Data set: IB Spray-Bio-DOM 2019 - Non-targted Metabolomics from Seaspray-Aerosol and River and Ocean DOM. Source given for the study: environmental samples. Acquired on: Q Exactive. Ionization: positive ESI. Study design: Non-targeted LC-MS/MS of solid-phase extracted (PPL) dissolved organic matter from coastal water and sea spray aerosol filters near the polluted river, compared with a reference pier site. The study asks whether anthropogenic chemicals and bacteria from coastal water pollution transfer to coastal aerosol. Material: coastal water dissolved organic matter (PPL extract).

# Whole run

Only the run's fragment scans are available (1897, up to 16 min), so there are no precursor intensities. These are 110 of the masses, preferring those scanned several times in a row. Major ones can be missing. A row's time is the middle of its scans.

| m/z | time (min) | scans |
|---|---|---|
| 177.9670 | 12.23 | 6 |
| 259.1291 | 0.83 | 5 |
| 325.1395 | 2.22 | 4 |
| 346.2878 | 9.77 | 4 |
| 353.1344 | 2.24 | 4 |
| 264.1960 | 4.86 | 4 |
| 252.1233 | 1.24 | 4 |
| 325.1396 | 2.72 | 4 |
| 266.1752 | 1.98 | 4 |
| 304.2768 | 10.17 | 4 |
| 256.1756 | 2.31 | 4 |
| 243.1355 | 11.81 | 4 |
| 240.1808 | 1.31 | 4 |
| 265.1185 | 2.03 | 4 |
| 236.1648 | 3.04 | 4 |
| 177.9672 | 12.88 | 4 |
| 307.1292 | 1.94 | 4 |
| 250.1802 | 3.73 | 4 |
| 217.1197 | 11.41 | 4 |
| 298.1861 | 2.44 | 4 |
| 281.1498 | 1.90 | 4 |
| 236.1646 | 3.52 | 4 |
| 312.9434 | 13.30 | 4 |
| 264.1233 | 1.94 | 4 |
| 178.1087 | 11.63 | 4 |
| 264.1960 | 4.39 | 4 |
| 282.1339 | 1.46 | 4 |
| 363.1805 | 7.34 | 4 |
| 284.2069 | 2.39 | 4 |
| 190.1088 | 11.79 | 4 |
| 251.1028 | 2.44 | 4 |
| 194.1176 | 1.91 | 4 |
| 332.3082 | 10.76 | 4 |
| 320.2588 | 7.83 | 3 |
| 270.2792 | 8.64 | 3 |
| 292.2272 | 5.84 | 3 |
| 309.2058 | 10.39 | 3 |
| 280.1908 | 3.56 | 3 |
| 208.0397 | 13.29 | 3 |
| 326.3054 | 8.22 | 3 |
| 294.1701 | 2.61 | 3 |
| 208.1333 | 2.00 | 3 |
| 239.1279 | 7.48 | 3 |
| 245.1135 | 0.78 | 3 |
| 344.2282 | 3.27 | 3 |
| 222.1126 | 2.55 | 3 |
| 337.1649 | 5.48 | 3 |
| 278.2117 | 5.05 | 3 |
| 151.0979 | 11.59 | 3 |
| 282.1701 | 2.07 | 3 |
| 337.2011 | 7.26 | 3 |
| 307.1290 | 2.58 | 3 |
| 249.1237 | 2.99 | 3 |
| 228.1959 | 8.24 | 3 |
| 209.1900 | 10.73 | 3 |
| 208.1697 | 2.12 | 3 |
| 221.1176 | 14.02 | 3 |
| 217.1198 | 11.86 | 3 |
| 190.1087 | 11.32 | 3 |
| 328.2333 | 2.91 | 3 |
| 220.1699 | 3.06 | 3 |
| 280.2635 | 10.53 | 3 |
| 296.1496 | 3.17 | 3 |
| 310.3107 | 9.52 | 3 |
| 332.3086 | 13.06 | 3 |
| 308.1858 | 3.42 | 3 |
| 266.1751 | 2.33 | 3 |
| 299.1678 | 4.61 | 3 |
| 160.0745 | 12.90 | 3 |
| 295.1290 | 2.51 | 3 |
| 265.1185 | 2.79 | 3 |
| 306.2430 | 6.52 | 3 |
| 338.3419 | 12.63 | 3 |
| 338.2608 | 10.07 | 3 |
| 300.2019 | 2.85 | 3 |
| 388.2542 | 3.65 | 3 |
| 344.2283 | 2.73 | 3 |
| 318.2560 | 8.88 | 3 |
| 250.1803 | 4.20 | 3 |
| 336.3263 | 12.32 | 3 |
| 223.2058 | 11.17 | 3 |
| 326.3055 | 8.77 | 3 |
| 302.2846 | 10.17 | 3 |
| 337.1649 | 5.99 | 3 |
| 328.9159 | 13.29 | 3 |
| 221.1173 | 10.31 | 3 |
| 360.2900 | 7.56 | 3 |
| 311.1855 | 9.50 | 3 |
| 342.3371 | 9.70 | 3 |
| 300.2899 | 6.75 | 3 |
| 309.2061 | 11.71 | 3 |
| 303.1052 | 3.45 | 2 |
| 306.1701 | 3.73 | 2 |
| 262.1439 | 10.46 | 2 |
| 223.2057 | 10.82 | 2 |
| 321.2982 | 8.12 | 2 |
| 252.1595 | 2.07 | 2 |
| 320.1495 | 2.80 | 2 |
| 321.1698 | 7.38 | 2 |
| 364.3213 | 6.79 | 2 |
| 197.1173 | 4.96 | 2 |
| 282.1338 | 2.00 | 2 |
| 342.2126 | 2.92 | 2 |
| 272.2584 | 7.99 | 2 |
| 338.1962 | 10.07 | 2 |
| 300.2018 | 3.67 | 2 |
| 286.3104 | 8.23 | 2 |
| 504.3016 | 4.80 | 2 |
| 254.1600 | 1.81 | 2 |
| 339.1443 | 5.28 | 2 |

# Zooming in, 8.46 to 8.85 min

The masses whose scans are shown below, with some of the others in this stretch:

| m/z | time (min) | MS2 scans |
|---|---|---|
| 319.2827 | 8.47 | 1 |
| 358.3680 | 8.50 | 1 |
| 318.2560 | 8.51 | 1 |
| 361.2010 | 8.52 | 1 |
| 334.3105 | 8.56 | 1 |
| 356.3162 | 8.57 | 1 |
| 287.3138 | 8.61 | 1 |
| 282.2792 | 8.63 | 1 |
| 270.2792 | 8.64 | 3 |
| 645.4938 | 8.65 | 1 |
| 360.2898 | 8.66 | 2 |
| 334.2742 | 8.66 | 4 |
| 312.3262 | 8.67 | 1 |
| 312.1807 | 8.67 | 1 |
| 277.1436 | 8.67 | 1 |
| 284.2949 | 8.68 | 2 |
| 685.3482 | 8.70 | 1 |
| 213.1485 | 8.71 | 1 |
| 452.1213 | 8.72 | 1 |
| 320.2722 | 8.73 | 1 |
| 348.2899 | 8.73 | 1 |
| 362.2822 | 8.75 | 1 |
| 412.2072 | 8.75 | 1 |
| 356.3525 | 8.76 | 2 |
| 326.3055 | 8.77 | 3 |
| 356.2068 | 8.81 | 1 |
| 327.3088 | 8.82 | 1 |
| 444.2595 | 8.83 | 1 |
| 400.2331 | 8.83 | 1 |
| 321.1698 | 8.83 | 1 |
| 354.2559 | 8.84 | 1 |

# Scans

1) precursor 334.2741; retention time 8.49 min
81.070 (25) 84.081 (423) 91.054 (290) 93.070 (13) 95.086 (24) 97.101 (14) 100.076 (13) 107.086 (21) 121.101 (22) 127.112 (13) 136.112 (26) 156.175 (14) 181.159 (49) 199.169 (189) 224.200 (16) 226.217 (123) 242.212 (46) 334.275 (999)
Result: C21H36NO2+; most likely C21H36NO2 as [M]+. No structure assigned. (p = 0.86). Class: Benzene and substituted derivatives.
Assigned peaks:
- m/z 334.275 precursor
- m/z 242.212 C14H28NO2+ (loss of C7H8)
- m/z 226.217 C14H28NO+
- m/z 199.169 C12H23O2+
- m/z 181.159 C12H21O+
- m/z 136.112 C9H14N+
- m/z 121.101 C9H13+
- m/z 107.086 C8H11+
- m/z 95.086 C7H11+
- m/z 91.054 C7H7+
- m/z 84.081 C5H10N+
- m/z 81.070 C6H9+

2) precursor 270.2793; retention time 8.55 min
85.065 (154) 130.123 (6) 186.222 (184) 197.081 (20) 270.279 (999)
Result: The ion is C17H36NO+. (p = 0.99).
Assigned peaks:
- m/z 270.279 precursor
- m/z 186.222 C12H28N+ (loss of C5H8O)
- m/z 85.065 C5H9O+

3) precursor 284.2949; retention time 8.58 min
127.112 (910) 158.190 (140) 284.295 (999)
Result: The ion is C18H38NO+. (p = 0.99).
Assigned peaks:
- m/z 284.295 precursor
- m/z 158.190 C10H24N+
- m/z 127.112 C8H15O+

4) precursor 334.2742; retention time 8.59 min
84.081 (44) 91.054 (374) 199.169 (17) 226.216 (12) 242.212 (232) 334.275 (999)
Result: C21H36NO2+; most likely C21H36NO2 as [M]+. No structure assigned. (p = 0.93).
Assigned peaks:
- m/z 334.275 precursor
- m/z 242.212 C14H28NO2+ (loss of C7H8)
- m/z 199.169 C12H23O2+
- m/z 91.054 C7H7+
- m/z 84.081 C5H10N+
Chance of each structure for C21H36NO2 [M]+:
- C[N+](C)(CCCCCCCCCCCC(=O)O)Cc1ccccc1 (in silico), p=23%
- not listed, p=77%

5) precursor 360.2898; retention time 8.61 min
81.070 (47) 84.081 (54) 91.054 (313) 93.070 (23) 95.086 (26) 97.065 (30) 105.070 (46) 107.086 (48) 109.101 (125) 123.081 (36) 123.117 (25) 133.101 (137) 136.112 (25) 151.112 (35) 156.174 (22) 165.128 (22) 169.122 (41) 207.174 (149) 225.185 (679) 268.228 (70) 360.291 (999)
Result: The ion is C23H38NO2+. (p = 0.99). Class: Benzene and substituted derivatives.
Assigned peaks:
- m/z 360.291 precursor
- m/z 268.228 C16H30NO2+ (loss of C7H8)
- m/z 225.185 C14H25O2+
- m/z 207.174 C14H23O+
- m/z 169.122 C10H17O2+
- m/z 151.112 C10H15O+
- m/z 133.101 C10H13+
- m/z 123.081 C8H11O+
- m/z 109.101 C8H13+
- m/z 107.086 C8H11+
- m/z 105.070 C8H9+
- m/z 97.065 C6H9O+
- m/z 91.054 C7H7+
- m/z 84.081 C5H10N+
- m/z 81.070 C6H9+

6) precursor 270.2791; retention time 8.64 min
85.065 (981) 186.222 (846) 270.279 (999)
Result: C17H36NO+; most likely C17H35NO as [M+H]+. No structure assigned. (p = 0.83).
Assigned peaks:
- m/z 270.279 precursor
- m/z 186.222 C12H28N+ (loss of C5H8O)
- m/z 85.065 C5H9O+

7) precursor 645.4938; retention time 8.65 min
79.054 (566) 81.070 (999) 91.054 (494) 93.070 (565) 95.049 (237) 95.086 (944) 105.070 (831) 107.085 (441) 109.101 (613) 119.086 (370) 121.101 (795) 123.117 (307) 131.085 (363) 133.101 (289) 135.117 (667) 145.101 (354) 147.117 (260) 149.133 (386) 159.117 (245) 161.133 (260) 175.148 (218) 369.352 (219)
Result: Best ion formula, uncertain: C36H69O9+. This ion alone may not settle the call. (p = 0.72).
Assigned peaks:
- m/z 175.148 C13H19+
- m/z 161.133 C12H17+
- m/z 159.117 C12H15+
- m/z 149.133 C11H17+
- m/z 147.117 C11H15+
- m/z 145.101 C11H13+
- m/z 135.117 C10H15+
- m/z 133.101 C10H13+
- m/z 131.085 C10H11+
- m/z 123.117 C9H15+
- m/z 121.101 C9H13+
- m/z 119.086 C9H11+
- m/z 109.101 C8H13+
- m/z 107.085 C8H11+
- m/z 105.070 C8H9+
- m/z 95.086 C7H11+
- m/z 95.049 C6H7O+
- m/z 93.070 C7H9+
- m/z 91.054 C7H7+
- m/z 81.070 C6H9+
- m/z 79.054 C6H7+

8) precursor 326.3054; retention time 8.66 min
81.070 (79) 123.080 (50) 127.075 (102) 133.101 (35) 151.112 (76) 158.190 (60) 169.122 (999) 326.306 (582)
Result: The ion is C20H40NO2+. (p = 0.97).
Assigned peaks:
- m/z 326.306 precursor
- m/z 169.122 C10H17O2+
- m/z 158.190 C10H24N+
- m/z 151.112 C10H15O+
- m/z 127.075 C7H11O2+
- m/z 123.080 C8H11O+
- m/z 81.070 C6H9+

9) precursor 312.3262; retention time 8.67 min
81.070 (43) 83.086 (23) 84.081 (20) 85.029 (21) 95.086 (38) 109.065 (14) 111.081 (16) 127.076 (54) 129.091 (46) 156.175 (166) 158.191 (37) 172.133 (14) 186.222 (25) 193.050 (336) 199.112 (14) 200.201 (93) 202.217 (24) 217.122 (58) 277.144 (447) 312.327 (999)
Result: Best ion formula, uncertain: C20H42NO+. A better scan would help confirm this.

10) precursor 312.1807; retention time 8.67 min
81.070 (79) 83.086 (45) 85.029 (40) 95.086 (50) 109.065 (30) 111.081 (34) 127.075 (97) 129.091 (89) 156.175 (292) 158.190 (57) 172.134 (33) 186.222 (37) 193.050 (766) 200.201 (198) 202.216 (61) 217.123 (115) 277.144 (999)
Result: The ion is C16H26NO5+. (p = 1.00).
Assigned peaks:
- m/z 277.144 C16H21O4+ (loss of H2O + NH3)
- m/z 217.123 C14H17O2+
- m/z 156.175 C10H22N+
- m/z 129.091 C7H13O2+
- m/z 127.075 C7H11O2+
- m/z 95.086 C7H11+
- m/z 83.086 C6H11+
- m/z 81.070 C6H9+

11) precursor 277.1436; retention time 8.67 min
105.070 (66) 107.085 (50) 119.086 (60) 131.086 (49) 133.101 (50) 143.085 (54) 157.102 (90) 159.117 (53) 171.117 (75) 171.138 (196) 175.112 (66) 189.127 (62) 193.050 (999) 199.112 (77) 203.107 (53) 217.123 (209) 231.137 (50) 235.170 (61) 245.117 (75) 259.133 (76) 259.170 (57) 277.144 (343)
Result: The ion is C16H21O4+. (p = 0.99).
Assigned peaks:
- m/z 277.144 precursor
- m/z 259.133 C16H19O3+ (loss of H2O)
- m/z 245.117 C15H17O3+ (loss of CH4O)
- m/z 231.137 C15H19O2+ (loss of CH2O2)
- m/z 217.123 C14H17O2+ (loss of C2H4O2)
- m/z 203.107 C13H15O2+ (loss of C3H6O2)
- m/z 199.112 C14H15O+ (loss of C2H6O3)
- m/z 193.050 C10H9O4+ (loss of C6H12)
- m/z 189.127 C13H17O+ (loss of C3H4O3)
- m/z 175.112 C12H15O+
- m/z 171.117 C13H15+
- m/z 159.117 C12H15+
- m/z 157.102 C12H13+
- m/z 143.085 C11H11+
- m/z 133.101 C10H13+
- m/z 131.086 C10H11+
- m/z 119.086 C9H11+
- m/z 107.085 C8H11+
- m/z 105.070 C8H9+

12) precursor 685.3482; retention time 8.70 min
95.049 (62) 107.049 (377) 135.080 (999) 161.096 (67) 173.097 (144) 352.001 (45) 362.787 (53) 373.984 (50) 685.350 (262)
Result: C40H49N2O8+; most likely C40H48N2O8 as [M+H]+. No structure assigned. (p = 0.83). Class: Benzene and substituted derivatives. A better scan would help confirm this.
Assigned peaks:
- m/z 685.350 precursor
- m/z 173.097 C12H13O+
- m/z 161.096 C11H13O+
- m/z 135.080 C9H11O+
- m/z 107.049 C7H7O+
- m/z 95.049 C6H7O+
Chance of each structure for C40H48N2O8 [M+H]+:
- CC(C)(c1ccc(O)cc1)c1ccc(OCC(O)CNC(=O)CCC(=O)NCC(O)COc2ccc(C(C)(C)c3ccc(O)cc3)cc2)cc1 (in silico), p=17%
- not listed, p=83%

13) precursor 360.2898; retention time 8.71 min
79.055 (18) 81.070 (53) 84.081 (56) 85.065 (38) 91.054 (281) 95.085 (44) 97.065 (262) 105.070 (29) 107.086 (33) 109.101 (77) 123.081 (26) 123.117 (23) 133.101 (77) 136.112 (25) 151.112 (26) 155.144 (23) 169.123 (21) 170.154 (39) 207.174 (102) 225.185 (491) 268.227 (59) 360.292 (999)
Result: The ion is C23H38NO2+. (p = 0.99). Class: Benzene and substituted derivatives.
Assigned peaks:
- m/z 360.292 precursor
- m/z 268.227 C16H30NO2+ (loss of C7H8)
- m/z 225.185 C14H25O2+
- m/z 207.174 C14H23O+
- m/z 170.154 C10H20NO+
- m/z 169.123 C10H17O2+
- m/z 155.144 C10H19O+
- m/z 151.112 C10H15O+
- m/z 136.112 C9H14N+
- m/z 133.101 C10H13+
- m/z 123.117 C9H15+
- m/z 123.081 C8H11O+
- m/z 109.101 C8H13+
- m/z 107.086 C8H11+
- m/z 105.070 C8H9+
- m/z 97.065 C6H9O+
- m/z 95.085 C7H11+
- m/z 91.054 C7H7+
- m/z 85.065 C5H9O+
- m/z 84.081 C5H10N+
- m/z 81.070 C6H9+

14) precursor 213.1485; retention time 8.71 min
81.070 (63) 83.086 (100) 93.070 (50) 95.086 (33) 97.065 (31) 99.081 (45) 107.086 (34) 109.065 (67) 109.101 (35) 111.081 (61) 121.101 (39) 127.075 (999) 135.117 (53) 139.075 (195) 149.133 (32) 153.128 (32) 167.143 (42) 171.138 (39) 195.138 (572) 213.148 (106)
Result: The ion is C12H21O3+. (p = 1.00).
Assigned peaks:
- m/z 213.148 precursor
- m/z 195.138 C12H19O2+ (loss of H2O)
- m/z 167.143 C11H19O+ (loss of CH2O2)
- m/z 139.075 C8H11O2+ (loss of C4H10O)
- m/z 135.117 C10H15+ (loss of C2H6O3)
- m/z 127.075 C7H11O2+ (loss of C5H10O)
- m/z 111.081 C7H11O+
- m/z 109.065 C7H9O+
- m/z 99.081 C6H11O+
- m/z 93.070 C7H9+
- m/z 83.086 C6H11+
- m/z 81.070 C6H9+

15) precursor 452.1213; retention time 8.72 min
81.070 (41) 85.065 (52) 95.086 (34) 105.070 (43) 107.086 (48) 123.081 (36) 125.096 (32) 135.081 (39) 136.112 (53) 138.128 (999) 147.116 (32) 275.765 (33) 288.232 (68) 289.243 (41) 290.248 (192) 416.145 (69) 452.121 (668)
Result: Small ions: 138.128 C9H16N+, 136.112 C9H14N+, 85.065 C5H9O+. No confident formula. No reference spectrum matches.

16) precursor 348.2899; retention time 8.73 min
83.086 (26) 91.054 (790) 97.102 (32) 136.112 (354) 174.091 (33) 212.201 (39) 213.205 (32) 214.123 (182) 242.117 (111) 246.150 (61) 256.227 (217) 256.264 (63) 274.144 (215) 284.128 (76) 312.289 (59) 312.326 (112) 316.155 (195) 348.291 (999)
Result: The ion is C22H38NO2+. (p = 0.96).
Assigned peaks:
- m/z 348.291 precursor
- m/z 256.264 C16H34NO+ (loss of C6H4O)
- m/z 256.227 C15H30NO2+ (loss of C7H8)
- m/z 212.201 C13H26NO+
- m/z 174.091 C11H12NO+
- m/z 136.112 C9H14N+
- m/z 97.102 C7H13+
- m/z 91.054 C7H7+

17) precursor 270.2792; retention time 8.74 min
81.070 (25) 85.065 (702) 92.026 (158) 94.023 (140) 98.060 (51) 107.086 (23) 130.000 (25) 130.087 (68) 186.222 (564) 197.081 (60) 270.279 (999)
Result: The ion is C17H36NO+. (p = 0.99).
Assigned peaks:
- m/z 270.279 precursor
- m/z 186.222 C12H28N+ (loss of C5H8O)
- m/z 85.065 C5H9O+

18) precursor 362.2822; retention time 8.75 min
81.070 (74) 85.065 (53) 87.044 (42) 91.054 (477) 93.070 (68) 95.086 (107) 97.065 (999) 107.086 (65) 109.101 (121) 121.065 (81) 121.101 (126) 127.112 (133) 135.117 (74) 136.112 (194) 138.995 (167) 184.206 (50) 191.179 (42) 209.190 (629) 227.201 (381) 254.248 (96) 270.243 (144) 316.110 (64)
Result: Small ions: 136.112 C9H14N+, 135.117 C10H15+, 127.112 C8H15O+, 121.101 C9H13+, 121.065 C8H9O+, 109.101 C8H13+, 107.086 C8H11+, 97.065 C6H9O+, 95.086 C7H11+, 93.070 C7H9+, 91.054 C7H7+, 85.065 C5H9O+, 81.070 C6H9+. Ranked ion formulas (unconfirmed): C19H41NO3P+ 0.14. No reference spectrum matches.

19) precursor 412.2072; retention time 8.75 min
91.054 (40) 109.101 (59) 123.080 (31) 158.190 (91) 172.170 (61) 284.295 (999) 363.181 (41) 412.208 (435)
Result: Small ions: 172.170 C10H22NO+, 158.190 C10H24N+, 109.101 C8H13+. No confident formula. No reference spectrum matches.

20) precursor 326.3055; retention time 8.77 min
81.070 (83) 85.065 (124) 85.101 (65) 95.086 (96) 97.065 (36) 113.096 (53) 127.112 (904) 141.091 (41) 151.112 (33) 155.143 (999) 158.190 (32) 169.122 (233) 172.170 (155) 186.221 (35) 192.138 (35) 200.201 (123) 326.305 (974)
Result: The ion is C20H40NO2+. (p = 1.00).
Assigned peaks:
- m/z 326.305 precursor
- m/z 200.201 C12H26NO+
- m/z 172.170 C10H22NO+
- m/z 169.122 C10H17O2+
- m/z 155.143 C10H19O+
- m/z 141.091 C8H13O2+
- m/z 127.112 C8H15O+
- m/z 113.096 C7H13O+
- m/z 95.086 C7H11+
- m/z 85.101 C6H13+
- m/z 85.065 C5H9O+
- m/z 81.070 C6H9+

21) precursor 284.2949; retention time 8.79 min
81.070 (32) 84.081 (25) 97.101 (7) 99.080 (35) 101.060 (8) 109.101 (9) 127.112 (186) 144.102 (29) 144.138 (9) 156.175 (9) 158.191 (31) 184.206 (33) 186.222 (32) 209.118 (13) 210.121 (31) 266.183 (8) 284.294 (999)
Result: The ion is C18H38NO+. (p = 0.99).
Assigned peaks:
- m/z 284.294 precursor
- m/z 186.222 C12H28N+ (loss of C6H10O)
- m/z 184.206 C12H26N+
- m/z 158.191 C10H24N+
- m/z 156.175 C10H22N+
- m/z 144.138 C8H18NO+
- m/z 127.112 C8H15O+
- m/z 109.101 C8H13+
- m/z 99.080 C6H11O+
- m/z 84.081 C5H10N+
- m/z 81.070 C6H9+

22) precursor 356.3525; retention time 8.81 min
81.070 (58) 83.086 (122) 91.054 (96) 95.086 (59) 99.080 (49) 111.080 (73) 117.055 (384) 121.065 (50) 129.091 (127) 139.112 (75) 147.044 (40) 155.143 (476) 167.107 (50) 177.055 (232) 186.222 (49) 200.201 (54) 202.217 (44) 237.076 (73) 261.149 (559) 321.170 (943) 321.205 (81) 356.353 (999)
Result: Best ion formula, uncertain: C22H46NO2+. A better scan would help confirm this. Much of the strong signal is not assigned to this ion.

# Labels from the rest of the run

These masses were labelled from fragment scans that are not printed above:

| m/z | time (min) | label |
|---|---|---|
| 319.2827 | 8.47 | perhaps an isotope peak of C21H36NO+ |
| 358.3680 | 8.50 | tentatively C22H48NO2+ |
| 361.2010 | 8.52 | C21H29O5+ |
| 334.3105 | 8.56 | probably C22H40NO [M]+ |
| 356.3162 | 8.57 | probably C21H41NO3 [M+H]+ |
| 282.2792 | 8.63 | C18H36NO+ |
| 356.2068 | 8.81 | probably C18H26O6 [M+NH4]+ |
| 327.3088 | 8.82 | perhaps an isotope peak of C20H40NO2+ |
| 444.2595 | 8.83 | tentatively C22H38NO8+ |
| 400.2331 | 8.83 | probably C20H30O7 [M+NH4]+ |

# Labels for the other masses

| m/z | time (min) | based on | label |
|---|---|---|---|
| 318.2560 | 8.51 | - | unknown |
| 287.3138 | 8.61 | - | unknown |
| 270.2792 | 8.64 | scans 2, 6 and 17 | probably C17H35NO [M+H]+ |
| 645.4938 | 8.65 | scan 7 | tentatively C36H69O9+ |
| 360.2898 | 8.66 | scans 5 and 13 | C23H38NO2+ |
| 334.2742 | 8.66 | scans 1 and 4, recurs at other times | probably C21H36NO2 [M]+ (perhaps background, or a peak's tail) |
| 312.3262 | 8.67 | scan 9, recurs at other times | tentatively C20H42NO+ (perhaps background, or a peak's tail) |
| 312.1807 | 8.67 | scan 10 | C16H26NO5+ |
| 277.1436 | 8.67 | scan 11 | C16H21O4+ |
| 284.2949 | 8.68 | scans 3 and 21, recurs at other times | C18H38NO+ (perhaps background, or a peak's tail) |
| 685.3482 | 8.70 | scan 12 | probably C40H48N2O8 [M+H]+ |
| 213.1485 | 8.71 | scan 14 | C12H21O3+ |
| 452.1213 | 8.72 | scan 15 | unknown |
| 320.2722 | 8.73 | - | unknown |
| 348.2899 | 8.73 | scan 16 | C22H38NO2+ |
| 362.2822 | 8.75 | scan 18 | unknown |
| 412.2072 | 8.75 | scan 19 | unknown |
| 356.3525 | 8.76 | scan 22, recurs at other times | tentatively C22H46NO2+ (the spectrum may be mixed) (perhaps background, or a peak's tail) |
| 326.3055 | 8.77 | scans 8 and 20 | C20H40NO2+ |
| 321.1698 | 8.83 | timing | probably [M+H-H2O]+ of the molecule that gives 356.2068 (C18H26O6) |
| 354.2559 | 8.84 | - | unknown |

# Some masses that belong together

- At 8.81 min, 2 masses probably come from one molecule, C18H26O6: 356.2068 [M+NH4]+ and 321.1698 [M+H-H2O]+.